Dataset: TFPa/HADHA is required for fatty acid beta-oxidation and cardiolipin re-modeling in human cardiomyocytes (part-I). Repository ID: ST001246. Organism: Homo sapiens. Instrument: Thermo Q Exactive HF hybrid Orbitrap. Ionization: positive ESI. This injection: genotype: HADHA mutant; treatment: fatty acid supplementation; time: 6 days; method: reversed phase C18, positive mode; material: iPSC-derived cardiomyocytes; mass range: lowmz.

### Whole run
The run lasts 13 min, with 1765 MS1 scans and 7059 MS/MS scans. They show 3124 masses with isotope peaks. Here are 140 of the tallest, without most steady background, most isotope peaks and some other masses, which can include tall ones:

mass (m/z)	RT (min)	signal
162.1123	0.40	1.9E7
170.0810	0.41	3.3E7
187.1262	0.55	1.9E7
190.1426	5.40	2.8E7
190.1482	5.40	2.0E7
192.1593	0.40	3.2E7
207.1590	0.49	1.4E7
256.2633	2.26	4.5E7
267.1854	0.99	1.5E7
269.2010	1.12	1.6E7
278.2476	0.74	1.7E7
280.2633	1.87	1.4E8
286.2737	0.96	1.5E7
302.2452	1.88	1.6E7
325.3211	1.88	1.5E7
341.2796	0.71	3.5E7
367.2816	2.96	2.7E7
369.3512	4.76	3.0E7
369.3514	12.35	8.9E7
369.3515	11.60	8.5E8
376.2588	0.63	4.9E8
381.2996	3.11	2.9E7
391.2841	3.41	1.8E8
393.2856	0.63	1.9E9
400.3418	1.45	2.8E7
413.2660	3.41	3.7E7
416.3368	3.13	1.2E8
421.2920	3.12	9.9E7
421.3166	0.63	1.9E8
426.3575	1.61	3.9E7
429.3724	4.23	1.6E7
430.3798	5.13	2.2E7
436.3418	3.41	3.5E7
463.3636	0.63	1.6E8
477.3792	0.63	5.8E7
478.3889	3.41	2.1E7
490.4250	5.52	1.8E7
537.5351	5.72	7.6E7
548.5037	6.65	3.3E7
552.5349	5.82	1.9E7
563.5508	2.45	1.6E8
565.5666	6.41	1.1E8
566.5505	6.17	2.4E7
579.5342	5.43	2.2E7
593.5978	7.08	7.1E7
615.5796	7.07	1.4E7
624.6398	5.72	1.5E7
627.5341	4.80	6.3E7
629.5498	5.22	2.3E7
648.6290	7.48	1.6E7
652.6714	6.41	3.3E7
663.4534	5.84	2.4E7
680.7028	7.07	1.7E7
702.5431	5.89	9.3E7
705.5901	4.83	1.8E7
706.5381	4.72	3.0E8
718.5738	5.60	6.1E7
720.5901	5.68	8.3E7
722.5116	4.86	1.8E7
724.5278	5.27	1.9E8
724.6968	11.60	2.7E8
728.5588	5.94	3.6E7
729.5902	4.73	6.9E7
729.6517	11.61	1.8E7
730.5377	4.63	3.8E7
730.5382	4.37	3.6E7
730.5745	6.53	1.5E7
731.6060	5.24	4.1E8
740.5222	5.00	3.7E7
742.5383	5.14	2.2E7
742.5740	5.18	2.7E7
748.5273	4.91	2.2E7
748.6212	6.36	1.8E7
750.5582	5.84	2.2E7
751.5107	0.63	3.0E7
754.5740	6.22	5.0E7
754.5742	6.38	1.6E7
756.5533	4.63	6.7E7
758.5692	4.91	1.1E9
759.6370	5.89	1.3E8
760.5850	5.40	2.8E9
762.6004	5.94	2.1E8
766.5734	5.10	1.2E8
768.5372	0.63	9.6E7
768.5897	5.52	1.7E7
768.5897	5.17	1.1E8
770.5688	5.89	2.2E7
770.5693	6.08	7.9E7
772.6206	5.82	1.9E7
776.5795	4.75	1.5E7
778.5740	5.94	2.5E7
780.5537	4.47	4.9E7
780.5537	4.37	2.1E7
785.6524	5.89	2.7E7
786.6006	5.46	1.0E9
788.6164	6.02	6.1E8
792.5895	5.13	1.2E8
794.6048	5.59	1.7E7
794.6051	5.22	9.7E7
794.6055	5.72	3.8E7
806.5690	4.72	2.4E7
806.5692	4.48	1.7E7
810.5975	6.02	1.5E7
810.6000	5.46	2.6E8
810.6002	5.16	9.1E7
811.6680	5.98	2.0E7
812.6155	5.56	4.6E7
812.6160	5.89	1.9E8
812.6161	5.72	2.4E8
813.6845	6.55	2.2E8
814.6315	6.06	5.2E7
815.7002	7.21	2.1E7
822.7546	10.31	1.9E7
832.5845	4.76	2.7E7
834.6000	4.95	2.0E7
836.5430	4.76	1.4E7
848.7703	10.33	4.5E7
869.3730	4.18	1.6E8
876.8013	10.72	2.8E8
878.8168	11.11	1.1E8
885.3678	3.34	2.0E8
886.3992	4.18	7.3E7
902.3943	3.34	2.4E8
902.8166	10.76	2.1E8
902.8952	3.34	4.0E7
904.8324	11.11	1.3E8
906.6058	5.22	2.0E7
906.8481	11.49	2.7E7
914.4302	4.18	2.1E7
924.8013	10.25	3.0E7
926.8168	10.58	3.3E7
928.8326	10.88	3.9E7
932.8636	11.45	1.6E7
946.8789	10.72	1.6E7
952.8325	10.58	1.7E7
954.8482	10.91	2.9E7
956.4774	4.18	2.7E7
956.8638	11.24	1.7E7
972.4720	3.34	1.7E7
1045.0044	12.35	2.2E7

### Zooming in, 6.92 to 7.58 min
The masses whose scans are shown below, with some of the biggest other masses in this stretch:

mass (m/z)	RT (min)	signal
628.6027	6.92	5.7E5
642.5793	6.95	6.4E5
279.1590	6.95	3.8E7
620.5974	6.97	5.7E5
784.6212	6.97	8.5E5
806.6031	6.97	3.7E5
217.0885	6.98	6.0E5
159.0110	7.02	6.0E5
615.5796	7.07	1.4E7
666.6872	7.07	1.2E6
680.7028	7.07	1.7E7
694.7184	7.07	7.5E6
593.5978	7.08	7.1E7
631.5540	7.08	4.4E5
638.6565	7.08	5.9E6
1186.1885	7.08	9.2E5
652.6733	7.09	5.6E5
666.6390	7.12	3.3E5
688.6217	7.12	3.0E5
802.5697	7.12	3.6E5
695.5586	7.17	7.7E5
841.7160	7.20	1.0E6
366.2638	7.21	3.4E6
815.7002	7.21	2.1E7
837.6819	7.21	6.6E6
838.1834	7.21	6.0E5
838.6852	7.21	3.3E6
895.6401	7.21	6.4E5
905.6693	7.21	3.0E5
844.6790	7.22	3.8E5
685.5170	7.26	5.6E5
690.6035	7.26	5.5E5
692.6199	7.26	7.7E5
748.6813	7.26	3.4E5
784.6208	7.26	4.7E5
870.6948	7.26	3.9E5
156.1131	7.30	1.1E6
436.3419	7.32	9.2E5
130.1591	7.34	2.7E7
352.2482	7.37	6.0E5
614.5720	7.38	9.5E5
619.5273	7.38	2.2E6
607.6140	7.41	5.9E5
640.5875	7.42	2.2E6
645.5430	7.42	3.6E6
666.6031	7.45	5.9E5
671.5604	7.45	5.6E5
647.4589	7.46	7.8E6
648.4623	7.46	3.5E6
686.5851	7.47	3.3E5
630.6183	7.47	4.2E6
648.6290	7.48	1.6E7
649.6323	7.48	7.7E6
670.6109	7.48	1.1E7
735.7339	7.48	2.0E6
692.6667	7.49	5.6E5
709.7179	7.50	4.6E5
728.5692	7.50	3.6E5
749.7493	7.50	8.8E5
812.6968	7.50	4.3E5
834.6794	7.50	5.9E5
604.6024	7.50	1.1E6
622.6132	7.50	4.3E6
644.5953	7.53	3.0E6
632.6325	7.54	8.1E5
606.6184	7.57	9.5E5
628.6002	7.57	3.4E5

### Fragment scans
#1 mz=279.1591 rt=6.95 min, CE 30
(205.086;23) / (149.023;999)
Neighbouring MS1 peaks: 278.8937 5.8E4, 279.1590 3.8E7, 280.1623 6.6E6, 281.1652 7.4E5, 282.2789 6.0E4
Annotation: Tentatively Dibutyl phthalate, CCCCOC(=O)c1ccccc1C(=O)OCCCC or a related isomer (C16H22O4, [M+H]+). Estimated probability 0.57. Class: Benzene and substituted derivatives.
Assigned peaks: 149.023: C8H5O3+
Chance of each structure for C16H22O4 [M+H]+: Dibutyl phthalate, CCCCOC(=O)c1ccccc1C(=O)OCCCC, p=0.44; Diisobutyl phthalate, CC(C)COC(=O)c1ccccc1C(=O)OCC(C)C, p=0.06; Octyl hydrogen phthalate, CCCCCCCCOC(=O)c1ccccc1C(=O)O, p=0.05; other, p=0.45

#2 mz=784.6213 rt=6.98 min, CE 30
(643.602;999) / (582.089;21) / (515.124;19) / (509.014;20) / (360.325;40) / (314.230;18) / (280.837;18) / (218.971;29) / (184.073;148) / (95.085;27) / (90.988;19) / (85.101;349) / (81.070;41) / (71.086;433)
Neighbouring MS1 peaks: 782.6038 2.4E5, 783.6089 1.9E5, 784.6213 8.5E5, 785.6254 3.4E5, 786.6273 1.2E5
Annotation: Ion formula probably C45H87NO7P+. Estimated probability 0.58.
Assigned peaks: 71.086: C5H11+; 81.070: C6H9+; 85.101: C6H13+; 184.073: C5H15NO4P+; 360.325: C24H42NO+; 643.602: C43H79O3+

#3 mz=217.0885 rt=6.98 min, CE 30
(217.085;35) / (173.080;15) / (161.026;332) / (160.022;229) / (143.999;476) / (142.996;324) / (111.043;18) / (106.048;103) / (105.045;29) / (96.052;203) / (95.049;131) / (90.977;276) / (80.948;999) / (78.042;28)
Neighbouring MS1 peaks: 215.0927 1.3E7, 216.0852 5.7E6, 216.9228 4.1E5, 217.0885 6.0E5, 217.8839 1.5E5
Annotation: Precursor loses C4H8 to 161.026. Fragments with one fitting formula: 95.049 C6H7O+.

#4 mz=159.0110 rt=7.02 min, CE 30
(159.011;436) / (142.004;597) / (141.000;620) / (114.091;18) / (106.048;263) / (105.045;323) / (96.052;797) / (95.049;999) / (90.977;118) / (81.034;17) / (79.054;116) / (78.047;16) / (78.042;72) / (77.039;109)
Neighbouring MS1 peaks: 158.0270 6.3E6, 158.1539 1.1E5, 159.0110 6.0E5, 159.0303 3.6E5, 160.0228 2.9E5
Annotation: Benzenesulfonic acid, O=S(=O)(O)c1ccccc1; C6H6O3S, [M+H]+. No standard was run.

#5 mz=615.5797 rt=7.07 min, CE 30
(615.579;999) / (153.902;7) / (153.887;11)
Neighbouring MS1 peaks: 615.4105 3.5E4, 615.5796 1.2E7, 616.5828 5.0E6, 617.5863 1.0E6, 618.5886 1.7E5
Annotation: The ion is C38H76N2NaO2+. Another ion of the same compound would help confirm this.

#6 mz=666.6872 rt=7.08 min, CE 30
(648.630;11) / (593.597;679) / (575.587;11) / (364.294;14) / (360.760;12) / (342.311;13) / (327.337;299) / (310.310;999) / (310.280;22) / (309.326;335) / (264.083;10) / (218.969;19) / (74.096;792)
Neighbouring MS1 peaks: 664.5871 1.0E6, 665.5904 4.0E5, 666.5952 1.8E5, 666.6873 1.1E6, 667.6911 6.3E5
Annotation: Fragments with one fitting formula: 74.096 C4H12N+. Formula candidates: C42H88N3O2+ 0.50.

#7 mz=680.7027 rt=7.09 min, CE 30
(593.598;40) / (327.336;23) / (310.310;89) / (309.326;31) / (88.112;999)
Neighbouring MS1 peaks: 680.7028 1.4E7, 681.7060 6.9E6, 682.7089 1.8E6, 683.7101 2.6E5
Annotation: Formula candidates: C43H90N3O2+ 0.78. If C43H90N3O2+: peaks explained: 593.598 C38H77N2O2+, 310.310 C20H40NO+, 88.112 C5H14N+.

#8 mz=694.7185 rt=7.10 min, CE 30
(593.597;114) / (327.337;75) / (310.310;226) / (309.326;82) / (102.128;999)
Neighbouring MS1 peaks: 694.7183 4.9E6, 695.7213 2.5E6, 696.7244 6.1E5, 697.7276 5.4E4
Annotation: Formula candidates: C44H92N3O2+ 0.78. If C44H92N3O2+: peaks explained: 593.597 C38H77N2O2+, 327.337 C20H43N2O+, 310.310 C20H40NO+, 309.326 C20H41N2+, 102.128 C6H16N+.

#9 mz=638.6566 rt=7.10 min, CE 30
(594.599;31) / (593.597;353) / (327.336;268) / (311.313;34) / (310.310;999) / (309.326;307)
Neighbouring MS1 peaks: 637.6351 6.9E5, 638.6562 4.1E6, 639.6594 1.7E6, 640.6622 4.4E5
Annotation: Formula candidates: C40H84N3O2+ 0.16.

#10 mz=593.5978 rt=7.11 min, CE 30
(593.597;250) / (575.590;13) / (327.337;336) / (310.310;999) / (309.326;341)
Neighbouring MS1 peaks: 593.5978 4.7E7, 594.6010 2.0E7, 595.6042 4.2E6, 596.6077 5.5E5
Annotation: Appears at about the same time as scan 5, and the two masses fit one molecule, C38H76N2O2, as [M+Na]+ there and [M+H]+ here. Likely CCCCCCCCCCCCCCCCCC(=O)NCCNC(=O)CCCCCCCCCCCCCCCCC or a close isomer (C38H76N2O2, [M+H]+). Estimated probability 0.75. Class: Fatty Acyls.
Assigned peaks: 309.326: C20H41N2+; 310.310: C20H40NO+; 327.337: C20H43N2O+; 593.597: precursor

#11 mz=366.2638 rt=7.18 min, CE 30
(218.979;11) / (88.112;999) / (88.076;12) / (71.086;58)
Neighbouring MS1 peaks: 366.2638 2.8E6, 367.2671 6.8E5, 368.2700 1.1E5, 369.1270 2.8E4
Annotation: Ion formula probably C21H36NO4+. Estimated probability 0.74.
Assigned peaks: 71.086: C5H11+; 88.112: C5H14N+

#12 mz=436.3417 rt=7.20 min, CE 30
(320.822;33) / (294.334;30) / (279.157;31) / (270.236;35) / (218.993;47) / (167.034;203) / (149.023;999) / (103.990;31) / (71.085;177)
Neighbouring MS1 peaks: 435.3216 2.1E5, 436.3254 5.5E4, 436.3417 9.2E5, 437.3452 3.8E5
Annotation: C26H46NO4+; most likely C26H42O4 as [M+NH4]+. No structure assigned. Estimated probability 0.93. Class: Benzene and substituted derivatives.
Assigned peaks: 71.085: C5H11+; 149.023: C8H5O3+; 167.034: C8H7O4+
Chance of each structure for C26H42O4 [M+NH4]+: Dinonyl phthalate, CCCCCCCCCOC(=O)c1ccccc1C(=O)OCCCCCCCCC, p=0.11; Octyl decyl phthalate, CCCCCCCCCCOC(=O)c1ccccc1C(=O)OCCCCCCCC, p=0.05; 1-O-heptyl 2-O-undecyl benzene-1,2-dicarboxylate, CCCCCCCCCCCOC(=O)c1ccccc1C(=O)OCCCCCCC, p=0.04; bis(2-ethylheptyl) benzene-1,2-dicarboxylate, CCCCCC(CC)COC(=O)c1ccccc1C(=O)OCC(CC)CCCCC, p=0.03; other, p=0.77

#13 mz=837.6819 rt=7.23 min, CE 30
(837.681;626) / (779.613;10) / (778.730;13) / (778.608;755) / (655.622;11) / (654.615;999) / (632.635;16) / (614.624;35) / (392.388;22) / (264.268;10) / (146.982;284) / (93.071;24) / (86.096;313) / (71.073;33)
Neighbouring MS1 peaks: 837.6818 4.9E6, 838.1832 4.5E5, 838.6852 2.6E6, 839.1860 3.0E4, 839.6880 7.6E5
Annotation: Probably SM 42:1;O2, C47H95N2O6P, as [M+Na]+. Estimated probability 0.84.
Assigned peaks: 86.096: C5H12N+; 146.982: C2H5NaO4P+; 654.615: C42H81NNaO2+; 778.608: C44H86NNaO6P+; 837.681: precursor

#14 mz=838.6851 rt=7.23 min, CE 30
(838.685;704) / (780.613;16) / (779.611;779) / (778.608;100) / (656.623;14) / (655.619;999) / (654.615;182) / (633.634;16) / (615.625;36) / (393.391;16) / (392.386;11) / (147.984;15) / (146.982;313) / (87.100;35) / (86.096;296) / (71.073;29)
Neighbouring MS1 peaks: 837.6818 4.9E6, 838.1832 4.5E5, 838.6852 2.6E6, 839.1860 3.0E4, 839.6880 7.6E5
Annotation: Probably SM 42:1;O2, C47H95N2O6P, as [M+Na]+. What was isolated is the M+1 isotope of that ion. Estimated probability 0.78.

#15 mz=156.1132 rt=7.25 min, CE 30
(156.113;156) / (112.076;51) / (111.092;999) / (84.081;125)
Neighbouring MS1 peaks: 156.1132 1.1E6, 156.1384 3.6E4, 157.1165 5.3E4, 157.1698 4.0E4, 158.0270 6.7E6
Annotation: C7H14N3O+; most likely C7H13N3O as [M+H]+. No structure assigned. Estimated probability 0.71. Class: Carboxylic acids and derivatives.
Assigned peaks: 84.081: C5H10N+; 111.092: C6H11N2+; 112.076: C6H10NO+; 156.113: precursor

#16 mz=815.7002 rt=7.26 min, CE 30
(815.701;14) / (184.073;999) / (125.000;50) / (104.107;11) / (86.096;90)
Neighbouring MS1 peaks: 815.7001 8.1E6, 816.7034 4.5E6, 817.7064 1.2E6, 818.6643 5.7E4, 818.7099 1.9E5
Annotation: Appears at about the same time as scan 13, and the two masses fit one molecule, C47H95N2O6P, as [M+Na]+ there and [M+H]+ here. Lipid SM 42:1;O2 (C47H95N2O6P, [M+H]+); chains and positions are not fixed. Estimated probability 0.93.
Assigned peaks: 86.096: C5H12N+; 125.000: C2H6O4P+; 184.073: C5H15NO4P+; 815.701: precursor

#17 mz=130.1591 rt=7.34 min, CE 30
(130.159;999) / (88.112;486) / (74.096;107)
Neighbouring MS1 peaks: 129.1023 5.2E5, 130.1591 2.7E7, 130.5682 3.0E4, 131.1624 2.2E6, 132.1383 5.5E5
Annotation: The ion is C8H20N+. Estimated probability 1.00. Class: Organonitrogen compounds.
Assigned peaks: 74.096: C4H12N+; 88.112: C5H14N+; 130.159: precursor

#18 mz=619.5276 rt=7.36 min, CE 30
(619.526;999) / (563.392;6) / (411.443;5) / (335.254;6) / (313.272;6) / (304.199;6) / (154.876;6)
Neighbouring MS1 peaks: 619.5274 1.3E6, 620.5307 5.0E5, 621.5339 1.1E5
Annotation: The ion is C37H72NaO5+. This scan alone may not settle the call.

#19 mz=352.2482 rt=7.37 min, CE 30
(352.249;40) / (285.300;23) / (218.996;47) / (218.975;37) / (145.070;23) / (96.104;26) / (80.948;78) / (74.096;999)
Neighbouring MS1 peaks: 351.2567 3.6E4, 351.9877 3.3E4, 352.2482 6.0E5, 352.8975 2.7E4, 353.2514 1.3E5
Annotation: Ion formula probably C20H34NO4+. This scan alone may not settle the call. Estimated probability 0.72.
Assigned peaks: 74.096: C4H12N+; 352.249: precursor

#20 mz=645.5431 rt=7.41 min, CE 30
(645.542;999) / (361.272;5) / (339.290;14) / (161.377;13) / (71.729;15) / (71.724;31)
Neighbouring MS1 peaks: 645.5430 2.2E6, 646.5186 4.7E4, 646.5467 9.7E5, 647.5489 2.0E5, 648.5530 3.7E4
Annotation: Ion formula probably C39H74NaO5+.

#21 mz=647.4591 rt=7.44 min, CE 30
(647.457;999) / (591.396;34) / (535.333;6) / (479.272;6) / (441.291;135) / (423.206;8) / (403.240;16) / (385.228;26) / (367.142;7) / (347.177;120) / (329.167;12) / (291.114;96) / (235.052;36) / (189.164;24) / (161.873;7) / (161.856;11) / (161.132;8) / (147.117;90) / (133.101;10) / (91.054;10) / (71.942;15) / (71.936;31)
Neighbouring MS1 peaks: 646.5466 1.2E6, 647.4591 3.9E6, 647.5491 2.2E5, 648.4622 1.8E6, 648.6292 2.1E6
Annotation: Tentatively Irgafos 168, CC(C)(C)c1ccc(OP(Oc2ccc(C(C)(C)C)cc2C(C)(C)C)Oc2ccc(C(C)(C)C)cc2C(C)(C)C)c(C(C)(C)C)c1 (C42H63O3P, [M+H]+). Estimated probability 0.62. Class: Benzene and substituted derivatives.
Assigned peaks: 91.054: C7H7+; 133.101: C10H13+; 147.117: C11H15+; 161.132: C12H17+; 189.164: C14H21+; 235.052: C12H12O3P+; 291.114: C16H20O3P+; 347.177: C20H28O3P+; 403.240: C24H36O3P+; 479.272: C30H40O3P+; 535.333: C34H48O3P+; 591.396: C38H56O3P+; 647.457: precursor
Chance of each structure for C42H63O3P [M+H]+: Irgafos 168, CC(C)(C)c1ccc(OP(Oc2ccc(C(C)(C)C)cc2C(C)(C)C)Oc2ccc(C(C)(C)C)cc2C(C)(C)C)c(C(C)(C)C)c1, p=0.62; tris(3,5-ditert-butylphenyl) phosphite, CC(C)(C)c1cc(OP(Oc2cc(C(C)(C)C)cc(C(C)(C)C)c2)Oc2cc(C(C)(C)C)cc(C(C)(C)C)c2)cc(C(C)(C)C)c1, p=0.04; other, p=0.34

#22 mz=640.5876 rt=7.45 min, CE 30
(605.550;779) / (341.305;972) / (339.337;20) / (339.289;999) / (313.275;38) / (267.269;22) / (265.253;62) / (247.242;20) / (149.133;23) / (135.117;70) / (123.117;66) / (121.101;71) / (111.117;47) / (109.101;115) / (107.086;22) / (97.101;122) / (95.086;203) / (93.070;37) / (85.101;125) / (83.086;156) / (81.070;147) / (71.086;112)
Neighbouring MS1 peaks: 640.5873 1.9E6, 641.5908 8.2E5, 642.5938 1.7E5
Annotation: Lipid: DG 18:0_18:1 (C39H74O5, [M+NH4]+). Double-bond positions are not determined.
Assigned peaks: 71.086: C5H11+; 81.070: C6H9+; 83.086: C6H11+; 85.101: C6H13+; 95.086: C7H11+; 97.101: C7H13+; 109.101: C8H13+; 111.117: C8H15+; 121.101: C9H13+; 123.117: C9H15+; 135.117: C10H15+; 265.253: C18H33O+; 339.289: C21H39O3+; 341.305: C21H41O3+; 605.550: C39H73O4+

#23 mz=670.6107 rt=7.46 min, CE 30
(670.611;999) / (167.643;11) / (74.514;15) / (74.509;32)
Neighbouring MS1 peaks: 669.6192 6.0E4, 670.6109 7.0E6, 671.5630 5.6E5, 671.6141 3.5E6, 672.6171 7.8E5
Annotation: The ion is C42H81NNaO3+. Another ion of the same compound would help confirm this.

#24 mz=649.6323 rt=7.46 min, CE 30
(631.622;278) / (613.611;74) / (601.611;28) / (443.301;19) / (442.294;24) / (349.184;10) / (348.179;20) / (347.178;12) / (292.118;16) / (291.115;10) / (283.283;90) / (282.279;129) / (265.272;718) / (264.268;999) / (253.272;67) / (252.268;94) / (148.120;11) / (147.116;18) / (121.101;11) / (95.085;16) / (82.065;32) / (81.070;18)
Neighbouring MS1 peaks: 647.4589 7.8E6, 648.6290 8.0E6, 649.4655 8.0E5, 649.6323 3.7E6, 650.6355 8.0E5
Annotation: A weak lead: Cer 42:2;O2, C42H81NO3, [M+H]+. What was isolated is the M+1 isotope of that ion. Estimated probability 0.57.

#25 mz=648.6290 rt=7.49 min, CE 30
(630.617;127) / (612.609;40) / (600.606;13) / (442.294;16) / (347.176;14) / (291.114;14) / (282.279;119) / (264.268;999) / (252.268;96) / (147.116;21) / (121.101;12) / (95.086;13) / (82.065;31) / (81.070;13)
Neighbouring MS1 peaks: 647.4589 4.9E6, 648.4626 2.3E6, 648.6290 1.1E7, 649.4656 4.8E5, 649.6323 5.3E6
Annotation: Elutes with scan 23, and together they fit one molecule, C42H81NO3, as [M+Na]+ there and [M+H]+ here. Lipid: Cer 18:1;O2/24:1 (C42H81NO3, [M+H]+). Double-bond positions are not determined.
Assigned peaks: 252.268: C17H34N+; 264.268: C18H34N+; 282.279: C18H36NO+; 630.617: C42H80NO2+

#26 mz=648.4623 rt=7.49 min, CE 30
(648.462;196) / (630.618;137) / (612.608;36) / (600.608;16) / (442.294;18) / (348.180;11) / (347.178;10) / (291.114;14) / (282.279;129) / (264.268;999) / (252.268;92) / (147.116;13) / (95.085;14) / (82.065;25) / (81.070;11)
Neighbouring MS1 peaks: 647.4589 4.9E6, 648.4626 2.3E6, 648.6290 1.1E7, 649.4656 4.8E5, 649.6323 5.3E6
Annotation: The ion is C42H64O3P+. What was isolated is the M+1 isotope of that ion. The spectrum may be mixed.

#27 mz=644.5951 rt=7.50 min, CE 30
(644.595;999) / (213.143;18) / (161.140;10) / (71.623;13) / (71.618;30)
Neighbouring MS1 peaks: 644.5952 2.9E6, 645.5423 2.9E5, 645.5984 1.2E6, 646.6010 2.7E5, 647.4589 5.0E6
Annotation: The ion is C40H79NNaO3+. Another ion of the same compound would help confirm this.

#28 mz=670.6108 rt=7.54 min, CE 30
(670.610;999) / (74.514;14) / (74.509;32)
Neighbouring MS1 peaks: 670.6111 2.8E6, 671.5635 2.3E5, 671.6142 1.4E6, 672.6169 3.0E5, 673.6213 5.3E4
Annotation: Elutes with scan 25, and together they fit one molecule, C42H81NO3, as [M+H]+ there and [M+Na]+ here. The ion is then C42H81NNaO3+.

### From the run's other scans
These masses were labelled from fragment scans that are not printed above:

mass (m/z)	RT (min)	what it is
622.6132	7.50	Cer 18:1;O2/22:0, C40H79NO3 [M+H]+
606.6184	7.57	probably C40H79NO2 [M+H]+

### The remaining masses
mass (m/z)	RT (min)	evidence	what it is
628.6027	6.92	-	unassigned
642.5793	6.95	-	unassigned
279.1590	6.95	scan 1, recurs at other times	tentatively Dibutyl phthalate or an isomer, C16H22O4 [M+H]+, usually a lab contaminant (perhaps background, or a peak's tail)
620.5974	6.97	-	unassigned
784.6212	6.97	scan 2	tentatively C45H87NO7P+
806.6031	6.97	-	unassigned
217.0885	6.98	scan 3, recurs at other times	unassigned (perhaps background, or a peak's tail)
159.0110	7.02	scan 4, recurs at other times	likely Benzenesulfonic acid, C6H6O3S [M+H]+, usually a lab contaminant (perhaps background, or a peak's tail)
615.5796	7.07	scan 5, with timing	probably [M+Na]+ of the molecule that gives 593.5978 (C38H76N2O2), usually a lab contaminant
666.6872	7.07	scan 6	unassigned
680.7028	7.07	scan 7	unassigned
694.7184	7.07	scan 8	unassigned
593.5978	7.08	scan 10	likely CCCCCCCCCCCCCCCCCC(=O)NCCNC(=O)CCCCCCCCCCCCCCCCC or an isomer, C38H76N2O2 [M+H]+, usually a lab contaminant
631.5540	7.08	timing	probably [M+K]+ of the molecule that gives 593.5978 (C38H76N2O2), usually a lab contaminant
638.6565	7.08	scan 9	unassigned
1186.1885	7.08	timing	probably [2M+H]+ of the molecule that gives 593.5978 (C38H76N2O2), usually a lab contaminant
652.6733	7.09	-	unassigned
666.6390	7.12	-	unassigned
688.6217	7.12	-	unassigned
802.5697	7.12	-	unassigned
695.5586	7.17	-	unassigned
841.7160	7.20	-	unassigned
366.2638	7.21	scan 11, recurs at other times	tentatively C21H36NO4+ (perhaps background, or a peak's tail)
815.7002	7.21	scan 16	SM 42:1;O2, C47H95N2O6P [M+H]+
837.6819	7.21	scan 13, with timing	probably [M+Na]+ of the molecule that gives 815.7002 (SM 42:1;O2)
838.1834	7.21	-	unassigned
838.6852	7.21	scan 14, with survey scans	probably an isotope peak of 837.6819
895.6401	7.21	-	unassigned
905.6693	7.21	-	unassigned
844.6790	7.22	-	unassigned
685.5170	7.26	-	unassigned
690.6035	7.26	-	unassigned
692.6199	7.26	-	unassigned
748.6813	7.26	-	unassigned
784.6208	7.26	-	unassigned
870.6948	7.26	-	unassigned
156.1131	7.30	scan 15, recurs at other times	probably C7H13N3O [M+H]+ (perhaps background, or a peak's tail)
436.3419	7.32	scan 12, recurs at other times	probably C26H42O4 [M+NH4]+ (perhaps background, or a peak's tail)
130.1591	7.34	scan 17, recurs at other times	C8H20N+ (perhaps background, or a peak's tail)
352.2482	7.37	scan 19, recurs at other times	tentatively C20H34NO4+ (perhaps background, or a peak's tail)
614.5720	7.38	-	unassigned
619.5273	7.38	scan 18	probably C37H72NaO5+
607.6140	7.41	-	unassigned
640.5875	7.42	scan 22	DG 18:0_18:1, C39H74O5 [M+NH4]+
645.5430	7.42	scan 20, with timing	probably [M+Na]+ of the molecule that gives 640.5875 (DG 18:0_18:1)
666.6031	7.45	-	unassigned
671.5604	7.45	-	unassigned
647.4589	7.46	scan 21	tentatively Irgafos 168, C42H63O3P [M+H]+, usually a lab contaminant
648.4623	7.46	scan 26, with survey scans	probably an isotope peak of 647.4589
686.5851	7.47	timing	probably [M+K]+ of the molecule that gives 648.6290 (Cer 18:1;O2/24:1)
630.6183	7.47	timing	probably [M+H-H2O]+ of the molecule that gives 648.6290 (Cer 18:1;O2/24:1)
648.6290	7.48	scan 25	Cer 18:1;O2/24:1, C42H81NO3 [M+H]+
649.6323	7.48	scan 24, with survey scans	probably an isotope peak of 648.6290
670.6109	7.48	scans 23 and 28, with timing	probably [M+Na]+ of the molecule that gives 648.6290 (Cer 18:1;O2/24:1)
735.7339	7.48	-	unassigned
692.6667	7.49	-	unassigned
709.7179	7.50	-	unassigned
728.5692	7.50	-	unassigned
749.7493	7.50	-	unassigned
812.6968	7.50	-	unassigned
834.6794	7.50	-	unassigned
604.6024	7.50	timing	probably [M+H-H2O]+ of the molecule that gives 622.6132 (Cer 18:1;O2/22:0)
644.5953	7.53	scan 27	probably C40H79NNaO3+
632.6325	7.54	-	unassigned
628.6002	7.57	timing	probably [M+Na]+ of the molecule that gives 606.6184 (C40H79NO2)

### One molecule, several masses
- At 7.08 min, 4 masses probably come from one molecule, likely CCCCCCCCCCCCCCCCCC(=O)NCCNC(=O)CCCCCCCCCCCCCCCCC or an isomer (C38H76N2O2), usually a lab contaminant: 593.5978 [M+H]+, 615.5796 [M+Na]+, 631.5540 [M+K]+ and 1186.1885 [2M+H]+.
- At 7.21 min, 2 masses probably come from one molecule, SM 42:1;O2 (C47H95N2O6P): 815.7002 [M+H]+ and 837.6819 [M+Na]+.
- At 7.42 min, 2 masses probably come from one molecule, DG 18:0_18:1 (C39H74O5): 640.5875 [M+NH4]+ and 645.5430 [M+Na]+.
- At 7.48 min, 4 masses probably come from one molecule, Cer 18:1;O2/24:1 (C42H81NO3): 648.6290 [M+H]+, 670.6109 [M+Na]+, 686.5851 [M+K]+ and 630.6183 [M+H-H2O]+.
- At 7.50 min, 2 masses probably come from one molecule, Cer 18:1;O2/22:0 (C40H79NO3): 622.6132 [M+H]+ and 604.6024 [M+H-H2O]+.
- At 7.57 min, 2 masses probably come from one molecule, C40H79NO2: 606.6184 [M+H]+ and 628.6002 [M+Na]+.